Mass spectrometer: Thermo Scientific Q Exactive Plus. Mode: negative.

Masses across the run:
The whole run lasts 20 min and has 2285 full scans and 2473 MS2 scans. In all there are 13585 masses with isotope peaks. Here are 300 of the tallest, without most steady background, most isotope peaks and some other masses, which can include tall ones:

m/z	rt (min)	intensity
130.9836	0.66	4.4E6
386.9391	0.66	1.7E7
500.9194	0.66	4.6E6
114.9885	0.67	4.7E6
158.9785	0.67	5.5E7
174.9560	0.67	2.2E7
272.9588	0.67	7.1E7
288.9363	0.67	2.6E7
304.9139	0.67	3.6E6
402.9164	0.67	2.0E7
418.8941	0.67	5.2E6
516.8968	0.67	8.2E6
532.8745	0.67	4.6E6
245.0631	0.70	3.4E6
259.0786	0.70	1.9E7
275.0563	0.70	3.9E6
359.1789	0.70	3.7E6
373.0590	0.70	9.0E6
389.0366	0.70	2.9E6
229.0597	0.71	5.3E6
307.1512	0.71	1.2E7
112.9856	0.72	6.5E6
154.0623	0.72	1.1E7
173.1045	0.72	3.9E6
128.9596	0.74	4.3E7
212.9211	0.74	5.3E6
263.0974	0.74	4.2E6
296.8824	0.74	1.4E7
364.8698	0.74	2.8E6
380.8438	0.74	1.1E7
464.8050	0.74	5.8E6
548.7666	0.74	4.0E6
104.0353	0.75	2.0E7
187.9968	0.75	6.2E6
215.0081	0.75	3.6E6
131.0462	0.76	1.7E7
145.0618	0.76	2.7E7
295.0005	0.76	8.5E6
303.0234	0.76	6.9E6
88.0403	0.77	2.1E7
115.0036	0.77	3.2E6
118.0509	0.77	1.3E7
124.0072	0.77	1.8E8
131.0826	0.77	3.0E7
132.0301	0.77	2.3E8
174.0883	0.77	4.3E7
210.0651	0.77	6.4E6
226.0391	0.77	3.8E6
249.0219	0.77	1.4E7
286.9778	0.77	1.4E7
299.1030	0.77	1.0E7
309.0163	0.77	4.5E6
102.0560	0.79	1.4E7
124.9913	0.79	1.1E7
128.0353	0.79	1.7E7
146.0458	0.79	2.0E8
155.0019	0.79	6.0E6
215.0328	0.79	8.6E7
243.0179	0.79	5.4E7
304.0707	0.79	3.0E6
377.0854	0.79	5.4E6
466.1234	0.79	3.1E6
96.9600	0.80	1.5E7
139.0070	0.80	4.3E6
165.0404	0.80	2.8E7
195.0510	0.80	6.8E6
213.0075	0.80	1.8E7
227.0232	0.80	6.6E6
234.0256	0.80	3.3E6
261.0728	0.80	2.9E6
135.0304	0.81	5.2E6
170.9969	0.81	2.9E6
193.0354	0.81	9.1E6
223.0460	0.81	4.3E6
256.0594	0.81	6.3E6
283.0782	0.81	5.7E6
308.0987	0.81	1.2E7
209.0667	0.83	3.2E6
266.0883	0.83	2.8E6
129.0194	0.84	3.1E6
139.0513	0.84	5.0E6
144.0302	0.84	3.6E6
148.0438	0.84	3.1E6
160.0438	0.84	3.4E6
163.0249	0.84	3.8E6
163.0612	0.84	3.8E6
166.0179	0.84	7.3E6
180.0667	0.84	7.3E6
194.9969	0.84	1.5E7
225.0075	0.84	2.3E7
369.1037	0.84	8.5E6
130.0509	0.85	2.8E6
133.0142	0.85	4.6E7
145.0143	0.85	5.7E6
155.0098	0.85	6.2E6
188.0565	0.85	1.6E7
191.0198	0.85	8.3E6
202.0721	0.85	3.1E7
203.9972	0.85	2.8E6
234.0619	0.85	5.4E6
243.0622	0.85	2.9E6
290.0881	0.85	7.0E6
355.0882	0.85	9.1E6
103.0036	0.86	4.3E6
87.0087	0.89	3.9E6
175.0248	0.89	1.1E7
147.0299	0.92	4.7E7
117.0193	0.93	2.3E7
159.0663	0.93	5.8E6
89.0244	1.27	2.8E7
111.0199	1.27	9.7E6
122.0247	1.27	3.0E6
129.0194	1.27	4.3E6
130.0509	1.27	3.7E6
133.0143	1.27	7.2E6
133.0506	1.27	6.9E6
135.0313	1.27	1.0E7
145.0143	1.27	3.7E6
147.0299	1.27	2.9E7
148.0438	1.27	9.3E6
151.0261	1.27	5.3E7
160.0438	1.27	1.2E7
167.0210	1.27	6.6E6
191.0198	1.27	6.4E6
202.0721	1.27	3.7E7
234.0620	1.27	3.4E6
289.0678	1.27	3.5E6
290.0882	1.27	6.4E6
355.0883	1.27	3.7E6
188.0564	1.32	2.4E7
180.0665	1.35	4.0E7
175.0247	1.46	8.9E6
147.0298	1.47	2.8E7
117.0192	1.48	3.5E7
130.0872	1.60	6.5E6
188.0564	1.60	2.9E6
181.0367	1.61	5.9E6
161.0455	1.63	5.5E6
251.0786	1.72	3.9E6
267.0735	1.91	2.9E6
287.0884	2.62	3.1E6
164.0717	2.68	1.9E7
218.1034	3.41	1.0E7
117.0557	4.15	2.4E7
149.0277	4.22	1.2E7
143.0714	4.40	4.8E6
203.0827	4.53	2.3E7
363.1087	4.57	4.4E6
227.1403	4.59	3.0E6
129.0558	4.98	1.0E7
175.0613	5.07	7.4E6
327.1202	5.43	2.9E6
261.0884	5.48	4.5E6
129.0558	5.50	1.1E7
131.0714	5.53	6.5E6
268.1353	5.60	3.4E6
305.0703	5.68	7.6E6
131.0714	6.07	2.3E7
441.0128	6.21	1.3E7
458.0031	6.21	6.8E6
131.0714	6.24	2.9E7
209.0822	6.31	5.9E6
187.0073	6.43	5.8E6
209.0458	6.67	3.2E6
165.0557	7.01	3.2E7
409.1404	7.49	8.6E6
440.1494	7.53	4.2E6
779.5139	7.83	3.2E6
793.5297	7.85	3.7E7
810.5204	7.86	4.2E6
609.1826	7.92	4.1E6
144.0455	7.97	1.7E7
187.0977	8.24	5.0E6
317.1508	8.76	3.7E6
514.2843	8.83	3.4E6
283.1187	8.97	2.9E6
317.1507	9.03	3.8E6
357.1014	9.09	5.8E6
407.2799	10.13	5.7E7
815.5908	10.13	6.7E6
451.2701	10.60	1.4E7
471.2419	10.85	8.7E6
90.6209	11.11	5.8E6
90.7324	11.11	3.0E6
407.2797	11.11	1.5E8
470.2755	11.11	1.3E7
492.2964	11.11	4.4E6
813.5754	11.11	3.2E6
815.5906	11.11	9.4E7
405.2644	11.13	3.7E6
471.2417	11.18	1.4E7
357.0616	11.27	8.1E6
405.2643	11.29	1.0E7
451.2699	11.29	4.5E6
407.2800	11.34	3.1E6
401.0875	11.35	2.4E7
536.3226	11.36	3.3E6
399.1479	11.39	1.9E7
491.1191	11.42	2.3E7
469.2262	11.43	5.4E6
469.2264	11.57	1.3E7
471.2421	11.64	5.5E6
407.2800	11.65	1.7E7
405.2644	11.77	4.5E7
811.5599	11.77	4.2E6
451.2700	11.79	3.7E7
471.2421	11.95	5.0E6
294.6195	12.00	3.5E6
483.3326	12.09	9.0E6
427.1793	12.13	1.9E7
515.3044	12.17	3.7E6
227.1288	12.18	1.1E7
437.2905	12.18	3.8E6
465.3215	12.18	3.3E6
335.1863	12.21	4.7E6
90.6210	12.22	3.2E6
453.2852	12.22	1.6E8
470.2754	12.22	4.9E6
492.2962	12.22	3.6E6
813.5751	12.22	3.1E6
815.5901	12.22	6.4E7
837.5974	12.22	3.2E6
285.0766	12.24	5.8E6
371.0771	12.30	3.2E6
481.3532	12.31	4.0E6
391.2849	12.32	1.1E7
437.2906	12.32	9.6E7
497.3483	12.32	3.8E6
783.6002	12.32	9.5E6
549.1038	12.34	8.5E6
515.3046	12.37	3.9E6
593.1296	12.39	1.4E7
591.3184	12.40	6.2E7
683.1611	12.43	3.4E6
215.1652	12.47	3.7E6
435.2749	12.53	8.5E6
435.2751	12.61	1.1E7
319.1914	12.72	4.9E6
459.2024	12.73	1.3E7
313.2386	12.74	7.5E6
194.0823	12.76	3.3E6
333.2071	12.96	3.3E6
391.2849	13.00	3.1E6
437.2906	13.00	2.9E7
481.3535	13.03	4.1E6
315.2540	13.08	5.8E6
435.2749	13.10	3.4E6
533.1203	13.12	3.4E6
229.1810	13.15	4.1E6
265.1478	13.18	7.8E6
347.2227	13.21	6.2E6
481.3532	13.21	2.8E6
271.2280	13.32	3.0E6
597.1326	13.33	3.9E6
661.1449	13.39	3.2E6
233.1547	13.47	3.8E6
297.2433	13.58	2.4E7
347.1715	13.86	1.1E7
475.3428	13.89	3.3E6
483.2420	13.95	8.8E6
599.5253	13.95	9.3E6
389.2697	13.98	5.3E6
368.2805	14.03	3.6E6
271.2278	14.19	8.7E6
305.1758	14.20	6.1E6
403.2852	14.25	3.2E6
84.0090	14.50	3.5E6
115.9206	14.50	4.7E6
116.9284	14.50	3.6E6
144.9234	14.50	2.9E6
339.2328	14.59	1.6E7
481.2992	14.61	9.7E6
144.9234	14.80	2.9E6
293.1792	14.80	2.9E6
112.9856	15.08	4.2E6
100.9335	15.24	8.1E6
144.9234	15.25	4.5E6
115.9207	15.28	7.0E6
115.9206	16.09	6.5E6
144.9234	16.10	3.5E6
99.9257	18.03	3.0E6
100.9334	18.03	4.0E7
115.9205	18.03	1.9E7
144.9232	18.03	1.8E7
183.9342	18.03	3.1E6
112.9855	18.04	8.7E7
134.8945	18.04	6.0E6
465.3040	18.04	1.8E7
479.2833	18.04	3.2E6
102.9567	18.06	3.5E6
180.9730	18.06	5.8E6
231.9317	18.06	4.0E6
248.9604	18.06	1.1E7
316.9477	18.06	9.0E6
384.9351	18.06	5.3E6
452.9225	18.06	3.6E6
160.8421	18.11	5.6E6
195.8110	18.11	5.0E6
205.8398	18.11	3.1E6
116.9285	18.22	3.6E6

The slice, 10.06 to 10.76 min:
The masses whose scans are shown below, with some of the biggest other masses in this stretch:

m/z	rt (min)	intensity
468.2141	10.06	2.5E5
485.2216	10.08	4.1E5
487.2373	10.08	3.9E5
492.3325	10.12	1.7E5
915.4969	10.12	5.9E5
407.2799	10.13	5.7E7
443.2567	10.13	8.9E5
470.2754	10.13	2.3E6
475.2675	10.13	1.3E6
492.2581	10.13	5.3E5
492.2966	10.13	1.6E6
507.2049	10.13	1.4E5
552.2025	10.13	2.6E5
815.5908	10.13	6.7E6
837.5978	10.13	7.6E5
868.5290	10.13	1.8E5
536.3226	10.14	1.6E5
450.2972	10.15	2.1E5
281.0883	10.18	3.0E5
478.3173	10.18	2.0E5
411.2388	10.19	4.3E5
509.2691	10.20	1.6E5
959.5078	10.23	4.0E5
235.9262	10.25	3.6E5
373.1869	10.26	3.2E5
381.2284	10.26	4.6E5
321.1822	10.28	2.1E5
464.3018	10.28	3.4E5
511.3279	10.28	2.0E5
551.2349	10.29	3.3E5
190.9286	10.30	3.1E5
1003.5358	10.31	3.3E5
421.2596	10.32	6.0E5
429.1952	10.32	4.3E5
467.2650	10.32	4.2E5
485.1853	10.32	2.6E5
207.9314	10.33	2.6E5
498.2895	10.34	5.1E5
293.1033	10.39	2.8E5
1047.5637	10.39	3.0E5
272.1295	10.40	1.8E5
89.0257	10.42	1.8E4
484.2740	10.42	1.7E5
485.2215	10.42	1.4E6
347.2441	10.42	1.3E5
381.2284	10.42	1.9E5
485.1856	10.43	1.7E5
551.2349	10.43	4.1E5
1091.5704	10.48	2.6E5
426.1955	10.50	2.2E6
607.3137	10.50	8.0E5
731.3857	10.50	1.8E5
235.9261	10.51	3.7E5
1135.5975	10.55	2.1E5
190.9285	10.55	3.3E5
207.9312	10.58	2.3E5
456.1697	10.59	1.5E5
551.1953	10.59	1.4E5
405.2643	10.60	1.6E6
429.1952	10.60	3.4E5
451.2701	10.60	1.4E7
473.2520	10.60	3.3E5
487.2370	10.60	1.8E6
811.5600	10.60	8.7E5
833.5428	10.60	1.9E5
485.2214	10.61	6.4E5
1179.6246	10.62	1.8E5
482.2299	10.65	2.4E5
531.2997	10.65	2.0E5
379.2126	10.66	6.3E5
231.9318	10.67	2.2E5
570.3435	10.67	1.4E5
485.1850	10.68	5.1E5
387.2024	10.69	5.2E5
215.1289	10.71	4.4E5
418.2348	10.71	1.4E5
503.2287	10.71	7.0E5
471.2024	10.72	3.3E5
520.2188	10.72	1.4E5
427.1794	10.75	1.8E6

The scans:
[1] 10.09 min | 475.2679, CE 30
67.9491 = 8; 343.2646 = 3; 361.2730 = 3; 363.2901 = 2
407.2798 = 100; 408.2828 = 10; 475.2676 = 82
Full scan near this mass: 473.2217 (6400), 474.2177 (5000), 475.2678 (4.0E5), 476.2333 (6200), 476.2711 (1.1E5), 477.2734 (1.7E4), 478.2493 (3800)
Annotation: Composition C25H40NaO7-; not identified further. This ion alone may not settle the call. Confidence 0.97.
Peak formulas, by exact mass:
  407.2798 C24H39O5- loss of CHNaO2
  475.2676 C25H40NaO7- (precursor)

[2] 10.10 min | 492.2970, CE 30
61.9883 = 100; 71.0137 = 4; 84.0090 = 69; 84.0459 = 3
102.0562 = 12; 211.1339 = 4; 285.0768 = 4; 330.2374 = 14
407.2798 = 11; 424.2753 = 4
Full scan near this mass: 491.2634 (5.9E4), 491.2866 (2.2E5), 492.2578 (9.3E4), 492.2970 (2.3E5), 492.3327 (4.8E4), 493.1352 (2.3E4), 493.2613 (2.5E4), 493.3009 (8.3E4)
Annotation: Tentative composition C27H42NO7-. This scan alone may not settle the call. Confidence 0.82.
Peak formulas, by exact mass:
  71.0137 C3H3O2-
  84.0090 C3H2NO2-
  102.0562 C4H8NO2-
  407.2798 C24H39O5- loss of C3H3NO2

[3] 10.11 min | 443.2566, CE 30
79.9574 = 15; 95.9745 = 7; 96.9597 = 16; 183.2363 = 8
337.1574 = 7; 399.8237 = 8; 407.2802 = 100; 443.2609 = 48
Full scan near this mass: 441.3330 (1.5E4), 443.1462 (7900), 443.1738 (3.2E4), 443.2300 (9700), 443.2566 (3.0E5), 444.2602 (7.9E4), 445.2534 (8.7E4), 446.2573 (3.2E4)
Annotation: Tentative composition C24H40ClO5-. Confidence 0.78.
Peak formulas, by exact mass:
  407.2802 C24H39O5- loss of HCl
  443.2609 C24H40ClO5- (precursor)
Structure candidates for C24H40O5 [M+Cl]-, most likely first:
  0.21 cholic acid, CC(CCC(=O)O)C1CCC2C3C(O)CC4CC(O)CCC4(C)C3CC(O)C12C
  0.04 Muricholic acid, CC(CCC(=O)O)C1CCC2C3C(O)C(O)C4CC(O)CCC4(C)C3CCC12C
  0.04 1,3,12-Trihydroxycholan-24-oic acid, CC(CCC(=O)O)C1CCC2C3CCC4CC(O)CC(O)C4(C)C3CC(O)C12C
  0.71 none of these

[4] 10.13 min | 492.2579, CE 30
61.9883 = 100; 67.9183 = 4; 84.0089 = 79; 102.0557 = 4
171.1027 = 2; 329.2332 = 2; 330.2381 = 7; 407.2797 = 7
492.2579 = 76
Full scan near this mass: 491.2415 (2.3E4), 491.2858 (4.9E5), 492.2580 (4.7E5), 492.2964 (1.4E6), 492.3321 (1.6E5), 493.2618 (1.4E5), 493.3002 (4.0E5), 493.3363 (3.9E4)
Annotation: Tentative composition C24H39NNaO8-. This ion alone may not settle the call. Confidence 0.72. The spectrum may be mixed.
Peak formulas, by exact mass:
  84.0089 C3H2NO2-
  492.2579 C24H39NNaO8- (precursor)

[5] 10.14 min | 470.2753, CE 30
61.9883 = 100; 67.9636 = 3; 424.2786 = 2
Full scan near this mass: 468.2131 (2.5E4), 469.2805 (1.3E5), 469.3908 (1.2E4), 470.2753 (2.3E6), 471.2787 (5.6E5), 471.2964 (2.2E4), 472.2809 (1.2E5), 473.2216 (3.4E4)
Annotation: Elutes with scan 3, and together they fit one molecule, C24H40O5, as [M+Cl]- there and [M+NO3]- here. That would make the ion C24H40NO8-.

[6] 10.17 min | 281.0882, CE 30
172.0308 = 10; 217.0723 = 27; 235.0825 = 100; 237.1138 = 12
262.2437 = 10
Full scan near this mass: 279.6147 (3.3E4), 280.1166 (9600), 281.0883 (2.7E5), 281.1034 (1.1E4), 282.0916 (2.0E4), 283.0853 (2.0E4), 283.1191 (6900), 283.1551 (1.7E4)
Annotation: Tentative composition C10H17O9-. This scan alone may not settle the call. Confidence 0.73.
Peak formulas, by exact mass:
  217.0723 C9H13O6- loss of CH2O2 + H2O
  235.0825 C9H15O7- loss of CH2O2

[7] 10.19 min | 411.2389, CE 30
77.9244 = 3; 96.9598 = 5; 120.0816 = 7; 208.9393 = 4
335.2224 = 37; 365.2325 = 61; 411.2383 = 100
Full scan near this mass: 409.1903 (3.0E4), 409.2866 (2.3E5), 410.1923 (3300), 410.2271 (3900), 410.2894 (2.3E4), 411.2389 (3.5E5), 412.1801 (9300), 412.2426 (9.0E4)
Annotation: Composition C22H35O7-; not identified further. Confidence 1.00. Likely class: Steroids and steroid derivatives.
Peak formulas, by exact mass:
  335.2224 C20H31O4- loss of C2H4O3
  365.2325 C21H33O5- loss of CH2O2
  411.2383 C22H35O7- (precursor)

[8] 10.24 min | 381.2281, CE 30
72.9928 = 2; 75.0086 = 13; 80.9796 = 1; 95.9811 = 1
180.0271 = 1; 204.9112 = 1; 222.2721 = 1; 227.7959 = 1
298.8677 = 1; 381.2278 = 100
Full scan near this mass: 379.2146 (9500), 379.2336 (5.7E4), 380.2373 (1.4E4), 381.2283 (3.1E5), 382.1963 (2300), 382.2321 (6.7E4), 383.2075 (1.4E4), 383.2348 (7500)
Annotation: Tentative composition C21H33O6-. Confidence 0.84.
Peak formulas, by exact mass:
  72.9928 C2HO3-
  75.0086 C2H3O3-
  381.2278 C21H33O6- (precursor)

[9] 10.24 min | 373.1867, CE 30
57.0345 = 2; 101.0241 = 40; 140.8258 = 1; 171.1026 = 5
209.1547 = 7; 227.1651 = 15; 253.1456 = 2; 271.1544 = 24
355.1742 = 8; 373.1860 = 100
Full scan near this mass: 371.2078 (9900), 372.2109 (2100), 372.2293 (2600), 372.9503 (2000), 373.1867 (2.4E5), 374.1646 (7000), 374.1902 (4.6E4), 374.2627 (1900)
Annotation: Composition C18H29O8-; not identified further. Confidence 1.00.
Peak formulas, by exact mass:
  57.0345 C3H5O-
  101.0241 C4H5O3-
  171.1026 C9H15O3-
  209.1547 C13H21O2-
  227.1651 C13H23O3-
  271.1544 C14H23O5-
  373.1860 C18H29O8- (precursor)

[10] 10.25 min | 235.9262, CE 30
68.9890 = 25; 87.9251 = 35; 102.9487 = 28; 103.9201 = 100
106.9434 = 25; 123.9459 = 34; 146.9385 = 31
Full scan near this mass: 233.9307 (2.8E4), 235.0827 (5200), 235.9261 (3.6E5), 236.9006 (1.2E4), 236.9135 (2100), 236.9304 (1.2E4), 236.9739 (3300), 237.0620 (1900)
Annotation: Reads as inorganic or metal-containing ion. Confidence 0.80.

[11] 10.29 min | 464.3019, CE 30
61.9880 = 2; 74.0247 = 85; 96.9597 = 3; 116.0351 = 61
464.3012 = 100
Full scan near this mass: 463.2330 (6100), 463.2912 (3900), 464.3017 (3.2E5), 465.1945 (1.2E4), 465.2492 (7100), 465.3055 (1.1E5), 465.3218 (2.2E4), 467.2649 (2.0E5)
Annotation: Ion C26H42NO6-, likely [M-H]- of C26H43NO6; structure open. Confidence 0.99.
Peak formulas, by exact mass:
  74.0247 C2H4NO2-
  116.0351 C4H6NO3-
  464.3012 C26H42NO6- (precursor)
Structure candidates for C26H43NO6 [M-H]-, most likely first:
  0.11 CC(C(O)CC(=O)NCC(=O)O)C1CCC2C3C(O)CC4CC(O)CCC4(C)C3CCC12C (in silico)
  0.89 none of these

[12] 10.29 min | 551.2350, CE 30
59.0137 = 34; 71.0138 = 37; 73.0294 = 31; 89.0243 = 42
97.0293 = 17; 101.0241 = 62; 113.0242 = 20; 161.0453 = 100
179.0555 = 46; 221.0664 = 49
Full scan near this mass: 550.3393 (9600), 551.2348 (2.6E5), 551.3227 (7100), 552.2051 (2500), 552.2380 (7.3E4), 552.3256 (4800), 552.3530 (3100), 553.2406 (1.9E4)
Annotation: Ion C24H39O14-, likely [M+HCOO]- of C23H38O12; structure open. Confidence 0.86.
Peak formulas, by exact mass:
  59.0137 C2H3O2-
  71.0138 C3H3O2-
  73.0294 C3H5O2-
  89.0243 C3H5O3-
  97.0293 C5H5O2-
  101.0241 C4H5O3-
  113.0242 C5H5O3-
  161.0453 C6H9O5-
  179.0555 C6H11O6-
  221.0664 C8H13O7-

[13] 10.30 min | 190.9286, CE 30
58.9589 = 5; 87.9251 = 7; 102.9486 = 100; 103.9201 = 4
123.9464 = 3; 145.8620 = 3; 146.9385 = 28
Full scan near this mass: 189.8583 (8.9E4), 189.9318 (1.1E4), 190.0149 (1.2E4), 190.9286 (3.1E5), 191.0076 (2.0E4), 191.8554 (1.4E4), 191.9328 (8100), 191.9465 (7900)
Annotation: Reads as inorganic or metal-containing ion. Confidence 0.80.

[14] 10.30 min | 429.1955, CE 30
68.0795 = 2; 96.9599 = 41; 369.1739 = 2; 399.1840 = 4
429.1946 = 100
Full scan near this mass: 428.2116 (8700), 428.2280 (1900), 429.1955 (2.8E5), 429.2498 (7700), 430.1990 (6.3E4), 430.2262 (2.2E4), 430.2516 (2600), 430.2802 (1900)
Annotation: Ion C21H33O7S-, likely [M-H]- of C21H34O7S; structure open. Confidence 0.93. Likely class: Steroids and steroid derivatives.
Peak formulas, by exact mass:
  96.9599 HO4S-
  369.1739 C19H29O5S- loss of C2H4O2
  399.1840 C20H31O6S- loss of CH2O
  429.1946 C21H33O7S- (precursor)
Structure candidates for C21H34O7S [M-H]-, most likely first:
  0.28 CC12CCC(OS(=O)(=O)O)CC1CCC1C2CCC2(C)C1CCC2(O)C(=O)CO
  0.07 ptilosteroid C, C=CC1CC(O)C2C3CCC4C(O)C(O)C(OS(=O)(=O)O)CC4(C)C3CCC12C
  0.04 Ptilosteroid B, C=CC1C(O)CC2C3CCC4C(O)C(O)C(OS(=O)(=O)O)CC4(C)C3CCC12C
  0.61 none of these

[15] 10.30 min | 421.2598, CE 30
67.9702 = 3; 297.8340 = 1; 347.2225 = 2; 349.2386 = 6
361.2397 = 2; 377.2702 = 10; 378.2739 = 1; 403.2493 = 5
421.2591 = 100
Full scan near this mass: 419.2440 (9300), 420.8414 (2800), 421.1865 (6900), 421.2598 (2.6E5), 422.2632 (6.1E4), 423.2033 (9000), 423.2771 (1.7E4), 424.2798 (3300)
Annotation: Composition C24H37O6-; not identified further. Confidence 1.00.
Peak formulas, by exact mass:
  347.2225 C21H31O4- loss of C3H6O2
  349.2386 C21H33O4- loss of C3H4O2
  377.2702 C23H37O4- loss of CO2
  403.2493 C24H35O5- loss of H2O
  421.2591 C24H37O6- (precursor)

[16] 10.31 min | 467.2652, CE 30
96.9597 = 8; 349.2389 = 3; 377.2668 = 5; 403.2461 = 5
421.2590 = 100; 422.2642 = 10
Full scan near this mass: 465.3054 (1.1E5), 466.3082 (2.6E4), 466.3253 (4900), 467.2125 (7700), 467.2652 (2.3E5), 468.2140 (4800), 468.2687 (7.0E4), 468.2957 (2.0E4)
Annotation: Composition C25H39O8-; not identified further. Confidence 1.00. Likely class: Steroids and steroid derivatives.
Peak formulas, by exact mass:
  421.2590 C24H37O6- loss of CH2O2

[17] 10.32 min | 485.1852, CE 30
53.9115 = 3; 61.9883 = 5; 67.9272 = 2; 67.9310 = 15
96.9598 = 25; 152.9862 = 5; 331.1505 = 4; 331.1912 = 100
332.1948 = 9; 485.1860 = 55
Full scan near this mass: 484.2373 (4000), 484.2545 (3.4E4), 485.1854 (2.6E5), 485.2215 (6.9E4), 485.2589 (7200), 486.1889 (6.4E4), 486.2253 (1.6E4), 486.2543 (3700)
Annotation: Tentative composition C23H33O9S-. Confidence 0.57.
Peak formulas, by exact mass:
  96.9598 HO4S-
  152.9862 C3H5O5S-
  331.1912 C20H27O4-
  485.1860 C23H33O9S- (precursor)

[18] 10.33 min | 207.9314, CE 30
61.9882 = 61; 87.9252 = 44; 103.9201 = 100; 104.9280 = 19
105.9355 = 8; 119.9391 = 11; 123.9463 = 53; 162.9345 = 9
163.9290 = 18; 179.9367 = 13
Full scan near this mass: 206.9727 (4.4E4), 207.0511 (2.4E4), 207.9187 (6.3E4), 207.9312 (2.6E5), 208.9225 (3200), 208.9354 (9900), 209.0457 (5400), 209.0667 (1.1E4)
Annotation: Reads as inorganic or metal-containing ion. Confidence 0.80.

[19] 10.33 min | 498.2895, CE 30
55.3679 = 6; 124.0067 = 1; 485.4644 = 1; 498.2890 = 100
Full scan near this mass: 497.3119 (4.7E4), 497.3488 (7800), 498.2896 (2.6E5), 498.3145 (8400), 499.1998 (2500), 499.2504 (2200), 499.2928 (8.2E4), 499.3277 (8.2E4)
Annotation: Tentative composition C26H44NO6S-. This scan alone may not settle the call.

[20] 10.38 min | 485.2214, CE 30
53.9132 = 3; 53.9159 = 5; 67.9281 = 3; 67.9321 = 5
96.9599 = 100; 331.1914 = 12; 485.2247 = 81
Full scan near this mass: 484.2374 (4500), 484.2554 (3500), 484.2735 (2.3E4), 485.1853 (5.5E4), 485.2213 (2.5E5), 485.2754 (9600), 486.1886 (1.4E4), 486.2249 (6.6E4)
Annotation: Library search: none. Tentative formulas, best first: C24H37O8S-, score 0.85. The first would be C24H38O8S as [M-H]-. Under C24H37O8S-: peaks explained: 331.1914 C20H27O4-, 96.9599 HO4S-.

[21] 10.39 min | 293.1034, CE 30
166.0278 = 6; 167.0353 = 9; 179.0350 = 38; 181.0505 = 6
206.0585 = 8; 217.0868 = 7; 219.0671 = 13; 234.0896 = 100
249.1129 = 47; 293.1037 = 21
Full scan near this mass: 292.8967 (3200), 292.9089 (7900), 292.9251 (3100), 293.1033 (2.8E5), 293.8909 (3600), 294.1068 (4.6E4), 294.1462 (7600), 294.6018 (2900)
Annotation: Composition C15H17O6-; not identified further. Confidence 0.94.
Peak formulas, by exact mass:
  167.0353 C8H7O4-
  179.0350 C9H7O4-
  181.0505 C9H9O4-
  217.0868 C13H13O3- loss of C2H4O3
  234.0896 C13H14O4-•
  249.1129 C14H17O4- loss of CO2
  293.1037 C15H17O6- (precursor)

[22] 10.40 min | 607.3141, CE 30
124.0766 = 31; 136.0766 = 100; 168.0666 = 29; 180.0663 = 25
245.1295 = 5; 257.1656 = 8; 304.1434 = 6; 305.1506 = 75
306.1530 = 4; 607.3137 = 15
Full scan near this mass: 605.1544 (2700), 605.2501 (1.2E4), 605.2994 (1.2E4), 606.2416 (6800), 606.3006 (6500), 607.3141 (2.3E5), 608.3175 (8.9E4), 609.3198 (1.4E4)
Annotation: Ion C33H43N4O7-, likely [M-H]- of C33H44N4O7; structure open. Confidence 0.86. Likely class: Tetrapyrroles and derivatives.
Peak formulas, by exact mass:
  124.0766 C7H10NO-
  136.0766 C8H10NO-
  168.0666 C8H10NO3-
  180.0663 C9H10NO3-
  245.1295 C14H17N2O2-
  257.1656 C16H21N2O-
  305.1506 C16H21N2O4-
  607.3137 C33H43N4O7- (precursor)

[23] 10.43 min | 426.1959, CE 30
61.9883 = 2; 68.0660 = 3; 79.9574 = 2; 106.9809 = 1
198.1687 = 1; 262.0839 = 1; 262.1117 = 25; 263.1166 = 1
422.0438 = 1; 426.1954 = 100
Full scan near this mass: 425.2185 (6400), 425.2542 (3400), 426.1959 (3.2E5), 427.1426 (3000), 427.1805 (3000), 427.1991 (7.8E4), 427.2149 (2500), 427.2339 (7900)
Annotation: Tentative composition C21H32NO6S-. Confidence 0.54.
Peak formulas, by exact mass:
  106.9809 C2H3O3S-
  262.1117 C11H20NO4S-
  426.1954 C21H32NO6S- (precursor)

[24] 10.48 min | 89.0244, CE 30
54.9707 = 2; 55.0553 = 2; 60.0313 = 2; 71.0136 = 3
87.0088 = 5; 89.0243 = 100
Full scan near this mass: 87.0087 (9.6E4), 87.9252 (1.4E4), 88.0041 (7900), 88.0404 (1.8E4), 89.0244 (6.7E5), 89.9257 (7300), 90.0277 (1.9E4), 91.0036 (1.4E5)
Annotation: Composition C3H5O3-; not identified further.

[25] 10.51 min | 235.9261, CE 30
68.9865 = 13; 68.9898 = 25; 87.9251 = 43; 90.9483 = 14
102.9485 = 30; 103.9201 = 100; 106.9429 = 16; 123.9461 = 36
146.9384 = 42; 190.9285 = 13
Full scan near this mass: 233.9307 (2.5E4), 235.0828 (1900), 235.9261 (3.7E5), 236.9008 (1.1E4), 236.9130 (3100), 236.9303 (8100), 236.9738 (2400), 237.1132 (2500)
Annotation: Reads as inorganic or metal-containing ion. Confidence 0.80.

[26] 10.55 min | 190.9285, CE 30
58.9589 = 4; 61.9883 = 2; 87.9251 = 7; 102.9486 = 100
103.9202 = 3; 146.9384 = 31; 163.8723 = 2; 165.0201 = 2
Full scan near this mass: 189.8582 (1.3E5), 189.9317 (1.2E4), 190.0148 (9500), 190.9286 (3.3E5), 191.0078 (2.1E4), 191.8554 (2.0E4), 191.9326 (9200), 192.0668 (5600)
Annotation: Reads as inorganic or metal-containing ion. Confidence 0.80.

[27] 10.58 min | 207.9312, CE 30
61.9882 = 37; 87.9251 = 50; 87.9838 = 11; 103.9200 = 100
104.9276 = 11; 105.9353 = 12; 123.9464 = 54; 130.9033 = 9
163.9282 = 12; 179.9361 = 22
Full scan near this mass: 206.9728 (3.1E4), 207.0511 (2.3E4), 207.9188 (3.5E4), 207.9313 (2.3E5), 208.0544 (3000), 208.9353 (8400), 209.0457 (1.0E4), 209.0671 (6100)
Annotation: Reads as inorganic or metal-containing ion. Confidence 0.80.

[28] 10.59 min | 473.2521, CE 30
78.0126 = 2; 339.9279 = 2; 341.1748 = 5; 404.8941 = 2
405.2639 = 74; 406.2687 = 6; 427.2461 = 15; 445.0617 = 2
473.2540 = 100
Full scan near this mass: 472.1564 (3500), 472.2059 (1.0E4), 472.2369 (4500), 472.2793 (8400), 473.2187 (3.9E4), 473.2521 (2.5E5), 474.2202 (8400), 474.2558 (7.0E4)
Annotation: Composition C25H38NaO7-; not identified further. This ion alone may not settle the call. Confidence 0.98.
Peak formulas, by exact mass:
  405.2639 C24H37O5- loss of CHNaO2
  427.2461 C24H36NaO5- loss of CH2O2
  473.2540 C25H38NaO7- (precursor)

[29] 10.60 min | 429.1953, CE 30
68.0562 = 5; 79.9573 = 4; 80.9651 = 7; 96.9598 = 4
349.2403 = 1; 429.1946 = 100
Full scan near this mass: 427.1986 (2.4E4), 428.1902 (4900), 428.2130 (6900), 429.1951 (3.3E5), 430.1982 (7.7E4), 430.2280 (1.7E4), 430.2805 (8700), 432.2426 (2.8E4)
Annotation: Tentative composition C21H33O7S-. Confidence 0.53.
Peak formulas, by exact mass:
  80.9651 HO3S-
  96.9598 HO4S-
  429.1946 C21H33O7S- (precursor)
Structure candidates for C21H34O7S [M-H]-, most likely first:
  0.10 CC12CCC(O)CC1CCC1C2CCC2(C)C1CCC2(O)C(=O)COS(=O)(=O)O (in silico)
  0.90 none of these

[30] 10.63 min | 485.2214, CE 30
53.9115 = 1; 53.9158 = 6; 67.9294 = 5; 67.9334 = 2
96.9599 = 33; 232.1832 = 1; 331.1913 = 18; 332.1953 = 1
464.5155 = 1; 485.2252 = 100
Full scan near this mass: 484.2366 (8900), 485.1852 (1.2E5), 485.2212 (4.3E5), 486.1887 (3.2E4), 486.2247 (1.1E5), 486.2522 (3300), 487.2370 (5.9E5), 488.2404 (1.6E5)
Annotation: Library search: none. Tentative formulas, best first: C24H37O8S-, score 0.30.

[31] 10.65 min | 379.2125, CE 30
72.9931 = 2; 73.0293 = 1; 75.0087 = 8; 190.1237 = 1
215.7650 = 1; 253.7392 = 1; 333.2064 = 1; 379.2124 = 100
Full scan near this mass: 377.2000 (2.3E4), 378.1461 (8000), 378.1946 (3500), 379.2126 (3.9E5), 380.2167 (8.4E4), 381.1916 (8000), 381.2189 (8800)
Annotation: Composition C21H31O6-; not identified further. Confidence 0.99.
Peak formulas, by exact mass:
  72.9931 C2HO3-
  73.0293 C3H5O2-
  75.0087 C2H3O3-
  333.2064 C20H29O4- loss of CH2O2
  379.2124 C21H31O6- (precursor)

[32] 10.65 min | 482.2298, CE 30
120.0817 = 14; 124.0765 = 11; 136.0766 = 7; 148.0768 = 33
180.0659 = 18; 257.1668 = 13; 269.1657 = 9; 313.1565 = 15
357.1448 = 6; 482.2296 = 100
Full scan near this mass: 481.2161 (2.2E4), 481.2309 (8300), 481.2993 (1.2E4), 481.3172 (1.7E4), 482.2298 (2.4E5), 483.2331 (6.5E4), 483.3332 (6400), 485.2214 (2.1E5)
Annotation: Tentative composition C26H32N3O6-. Confidence 0.58.
Peak formulas, by exact mass:
  120.0817 C8H10N-
  124.0765 C7H10NO-
  136.0766 C8H10NO-
  148.0768 C9H10NO-
  180.0659 C9H10NO3-
  269.1657 C17H21N2O-
  313.1565 C18H21N2O3-
  357.1448 C19H21N2O5-
  482.2296 C26H32N3O6- (precursor)

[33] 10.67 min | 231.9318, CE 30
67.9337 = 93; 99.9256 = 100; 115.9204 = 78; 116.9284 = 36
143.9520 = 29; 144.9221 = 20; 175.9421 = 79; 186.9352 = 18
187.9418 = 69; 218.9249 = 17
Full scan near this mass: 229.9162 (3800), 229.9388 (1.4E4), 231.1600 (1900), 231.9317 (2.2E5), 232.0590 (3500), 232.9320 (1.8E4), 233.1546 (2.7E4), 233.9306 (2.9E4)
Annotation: Reads as inorganic or metal-containing ion. Confidence 0.80.

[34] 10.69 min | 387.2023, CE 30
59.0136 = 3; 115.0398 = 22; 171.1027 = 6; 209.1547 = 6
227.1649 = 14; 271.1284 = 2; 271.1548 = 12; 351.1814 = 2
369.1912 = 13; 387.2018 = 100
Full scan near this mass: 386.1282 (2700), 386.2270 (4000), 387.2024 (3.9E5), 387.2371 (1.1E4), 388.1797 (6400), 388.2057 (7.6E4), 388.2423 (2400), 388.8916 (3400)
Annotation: Ion C19H31O8-, likely [M-H]- of C19H32O8; structure open. Confidence 0.99.
Peak formulas, by exact mass:
  59.0136 C2H3O2-
  115.0398 C5H7O3-
  171.1027 C9H15O3-
  209.1547 C13H21O2-
  227.1649 C13H23O3-
  271.1548 C14H23O5-
  351.1814 C19H27O6- loss of 2 H2O
  369.1912 C19H29O7- loss of H2O
  387.2018 C19H31O8- (precursor)

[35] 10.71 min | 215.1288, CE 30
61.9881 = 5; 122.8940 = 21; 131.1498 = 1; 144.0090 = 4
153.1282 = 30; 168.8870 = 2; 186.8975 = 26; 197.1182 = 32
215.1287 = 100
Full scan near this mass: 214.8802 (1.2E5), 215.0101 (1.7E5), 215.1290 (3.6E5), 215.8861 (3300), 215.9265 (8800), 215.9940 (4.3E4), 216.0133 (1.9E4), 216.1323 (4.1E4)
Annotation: Tentative composition C11H19O4-. This scan alone may not settle the call. Confidence 0.85.
Peak formulas, by exact mass:
  153.1282 C10H17O- loss of CH2O3
  197.1182 C11H17O3- loss of H2O
  215.1287 C11H19O4- (precursor)

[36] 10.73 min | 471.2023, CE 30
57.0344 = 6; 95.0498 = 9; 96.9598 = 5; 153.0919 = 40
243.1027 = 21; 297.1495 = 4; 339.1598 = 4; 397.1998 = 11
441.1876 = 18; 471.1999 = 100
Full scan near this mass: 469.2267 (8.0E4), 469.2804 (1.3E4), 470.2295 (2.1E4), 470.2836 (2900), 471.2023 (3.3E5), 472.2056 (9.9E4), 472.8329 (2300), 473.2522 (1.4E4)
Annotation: Tentative composition C26H31O8-. Confidence 0.51.
Peak formulas, by exact mass:
  57.0344 C3H5O-
  95.0498 C6H7O-
  153.0919 C9H13O2-
  243.1027 C15H15O3-
  297.1495 C19H21O3-
  339.1598 C21H23O4-
  471.1999 C26H31O8- (precursor)

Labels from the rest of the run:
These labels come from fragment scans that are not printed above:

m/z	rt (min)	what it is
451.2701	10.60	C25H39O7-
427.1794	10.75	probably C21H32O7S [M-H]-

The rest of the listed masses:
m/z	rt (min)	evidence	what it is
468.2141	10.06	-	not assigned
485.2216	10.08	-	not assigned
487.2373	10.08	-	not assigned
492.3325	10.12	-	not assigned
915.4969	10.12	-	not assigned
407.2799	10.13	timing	probably [M-H]- of the molecule that gives 443.2567 (tentatively C24H40O5)
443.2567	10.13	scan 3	tentatively C24H40ClO5-, which with 407.2799, 470.2754 and 475.2675 fits [M+Cl]- of C24H40O5
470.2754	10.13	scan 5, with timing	probably [M+NO3]- of the molecule that gives 443.2567 (tentatively C24H40O5)
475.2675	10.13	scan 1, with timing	probably [M-H+HCOONa]- of the molecule that gives 443.2567 (tentatively C24H40O5)
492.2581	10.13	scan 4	tentatively C24H39NNaO8- (the spectrum may be mixed)
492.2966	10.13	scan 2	tentatively C27H42NO7-
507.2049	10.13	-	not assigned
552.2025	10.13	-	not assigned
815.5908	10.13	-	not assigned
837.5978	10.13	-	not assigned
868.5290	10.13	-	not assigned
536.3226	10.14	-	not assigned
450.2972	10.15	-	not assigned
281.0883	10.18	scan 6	tentatively C10H17O9-
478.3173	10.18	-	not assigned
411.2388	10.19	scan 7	C22H35O7-
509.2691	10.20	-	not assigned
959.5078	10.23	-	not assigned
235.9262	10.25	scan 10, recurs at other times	probably an inorganic or metal-containing ion (perhaps background, or a peak's tail)
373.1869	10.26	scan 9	C18H29O8-
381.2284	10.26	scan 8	tentatively C21H33O6-
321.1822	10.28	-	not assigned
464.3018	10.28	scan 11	probably C26H43NO6 [M-H]-
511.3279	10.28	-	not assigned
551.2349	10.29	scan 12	probably C23H38O12 [M+HCOO]-
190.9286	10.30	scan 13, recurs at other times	probably an inorganic or metal-containing ion (perhaps background, or a peak's tail)
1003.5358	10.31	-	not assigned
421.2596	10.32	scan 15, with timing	C24H37O6-, probably an in-source fragment of the molecule that gives 467.2650 (C25H39O8-)
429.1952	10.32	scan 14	probably C21H34O7S [M-H]-
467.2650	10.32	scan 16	C25H39O8-
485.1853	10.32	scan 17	tentatively C23H33O9S-
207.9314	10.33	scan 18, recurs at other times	probably an inorganic or metal-containing ion (perhaps background, or a peak's tail)
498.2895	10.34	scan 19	tentatively C26H44NO6S-
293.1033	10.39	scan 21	C15H17O6-
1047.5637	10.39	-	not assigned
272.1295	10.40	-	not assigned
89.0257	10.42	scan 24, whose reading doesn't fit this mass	not assigned
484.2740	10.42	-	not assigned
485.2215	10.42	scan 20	not assigned
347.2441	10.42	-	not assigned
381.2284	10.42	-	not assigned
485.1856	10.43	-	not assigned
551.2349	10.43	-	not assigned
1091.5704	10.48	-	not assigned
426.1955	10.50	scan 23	tentatively C21H32NO6S-
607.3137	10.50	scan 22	probably C33H44N4O7 [M-H]-
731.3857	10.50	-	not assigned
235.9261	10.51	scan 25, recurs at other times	probably an inorganic or metal-containing ion (perhaps background, or a peak's tail)
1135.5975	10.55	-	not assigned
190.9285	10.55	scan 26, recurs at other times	probably an inorganic or metal-containing ion (perhaps background, or a peak's tail)
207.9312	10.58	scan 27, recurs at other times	probably an inorganic or metal-containing ion (perhaps background, or a peak's tail)
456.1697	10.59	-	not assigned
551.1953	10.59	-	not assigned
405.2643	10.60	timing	probably [M-H]- of the molecule that gives 451.2701 (C24H38O5)
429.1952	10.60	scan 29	tentatively C21H33O7S-
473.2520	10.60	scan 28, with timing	probably [M-H+HCOONa]- of the molecule that gives 451.2701 (C24H38O5)
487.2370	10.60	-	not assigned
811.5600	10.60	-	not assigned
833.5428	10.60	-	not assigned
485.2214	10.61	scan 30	not assigned
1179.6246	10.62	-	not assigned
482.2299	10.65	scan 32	tentatively C26H32N3O6-
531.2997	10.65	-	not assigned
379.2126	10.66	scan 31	C21H31O6-
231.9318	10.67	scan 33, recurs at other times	probably an inorganic or metal-containing ion (perhaps background, or a peak's tail)
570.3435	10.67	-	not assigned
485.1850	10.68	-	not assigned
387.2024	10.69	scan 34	probably C19H32O8 [M-H]-
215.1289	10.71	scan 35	tentatively C11H19O4-
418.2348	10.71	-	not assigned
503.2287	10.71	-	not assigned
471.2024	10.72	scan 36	tentatively C26H31O8-
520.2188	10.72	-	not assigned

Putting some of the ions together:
- At 10.13 min, 4 masses probably come from one molecule, C24H40O5: 443.2567 [M+Cl]-, 407.2799 [M-H]-, 470.2754 [M+NO3]- and 475.2675 [M-H+HCOONa]-.
- At 10.60 min, 3 masses probably come from one molecule, C24H38O5: 451.2701 [M+HCOO]-, 405.2643 [M-H]- and 473.2520 [M-H+HCOONa]-.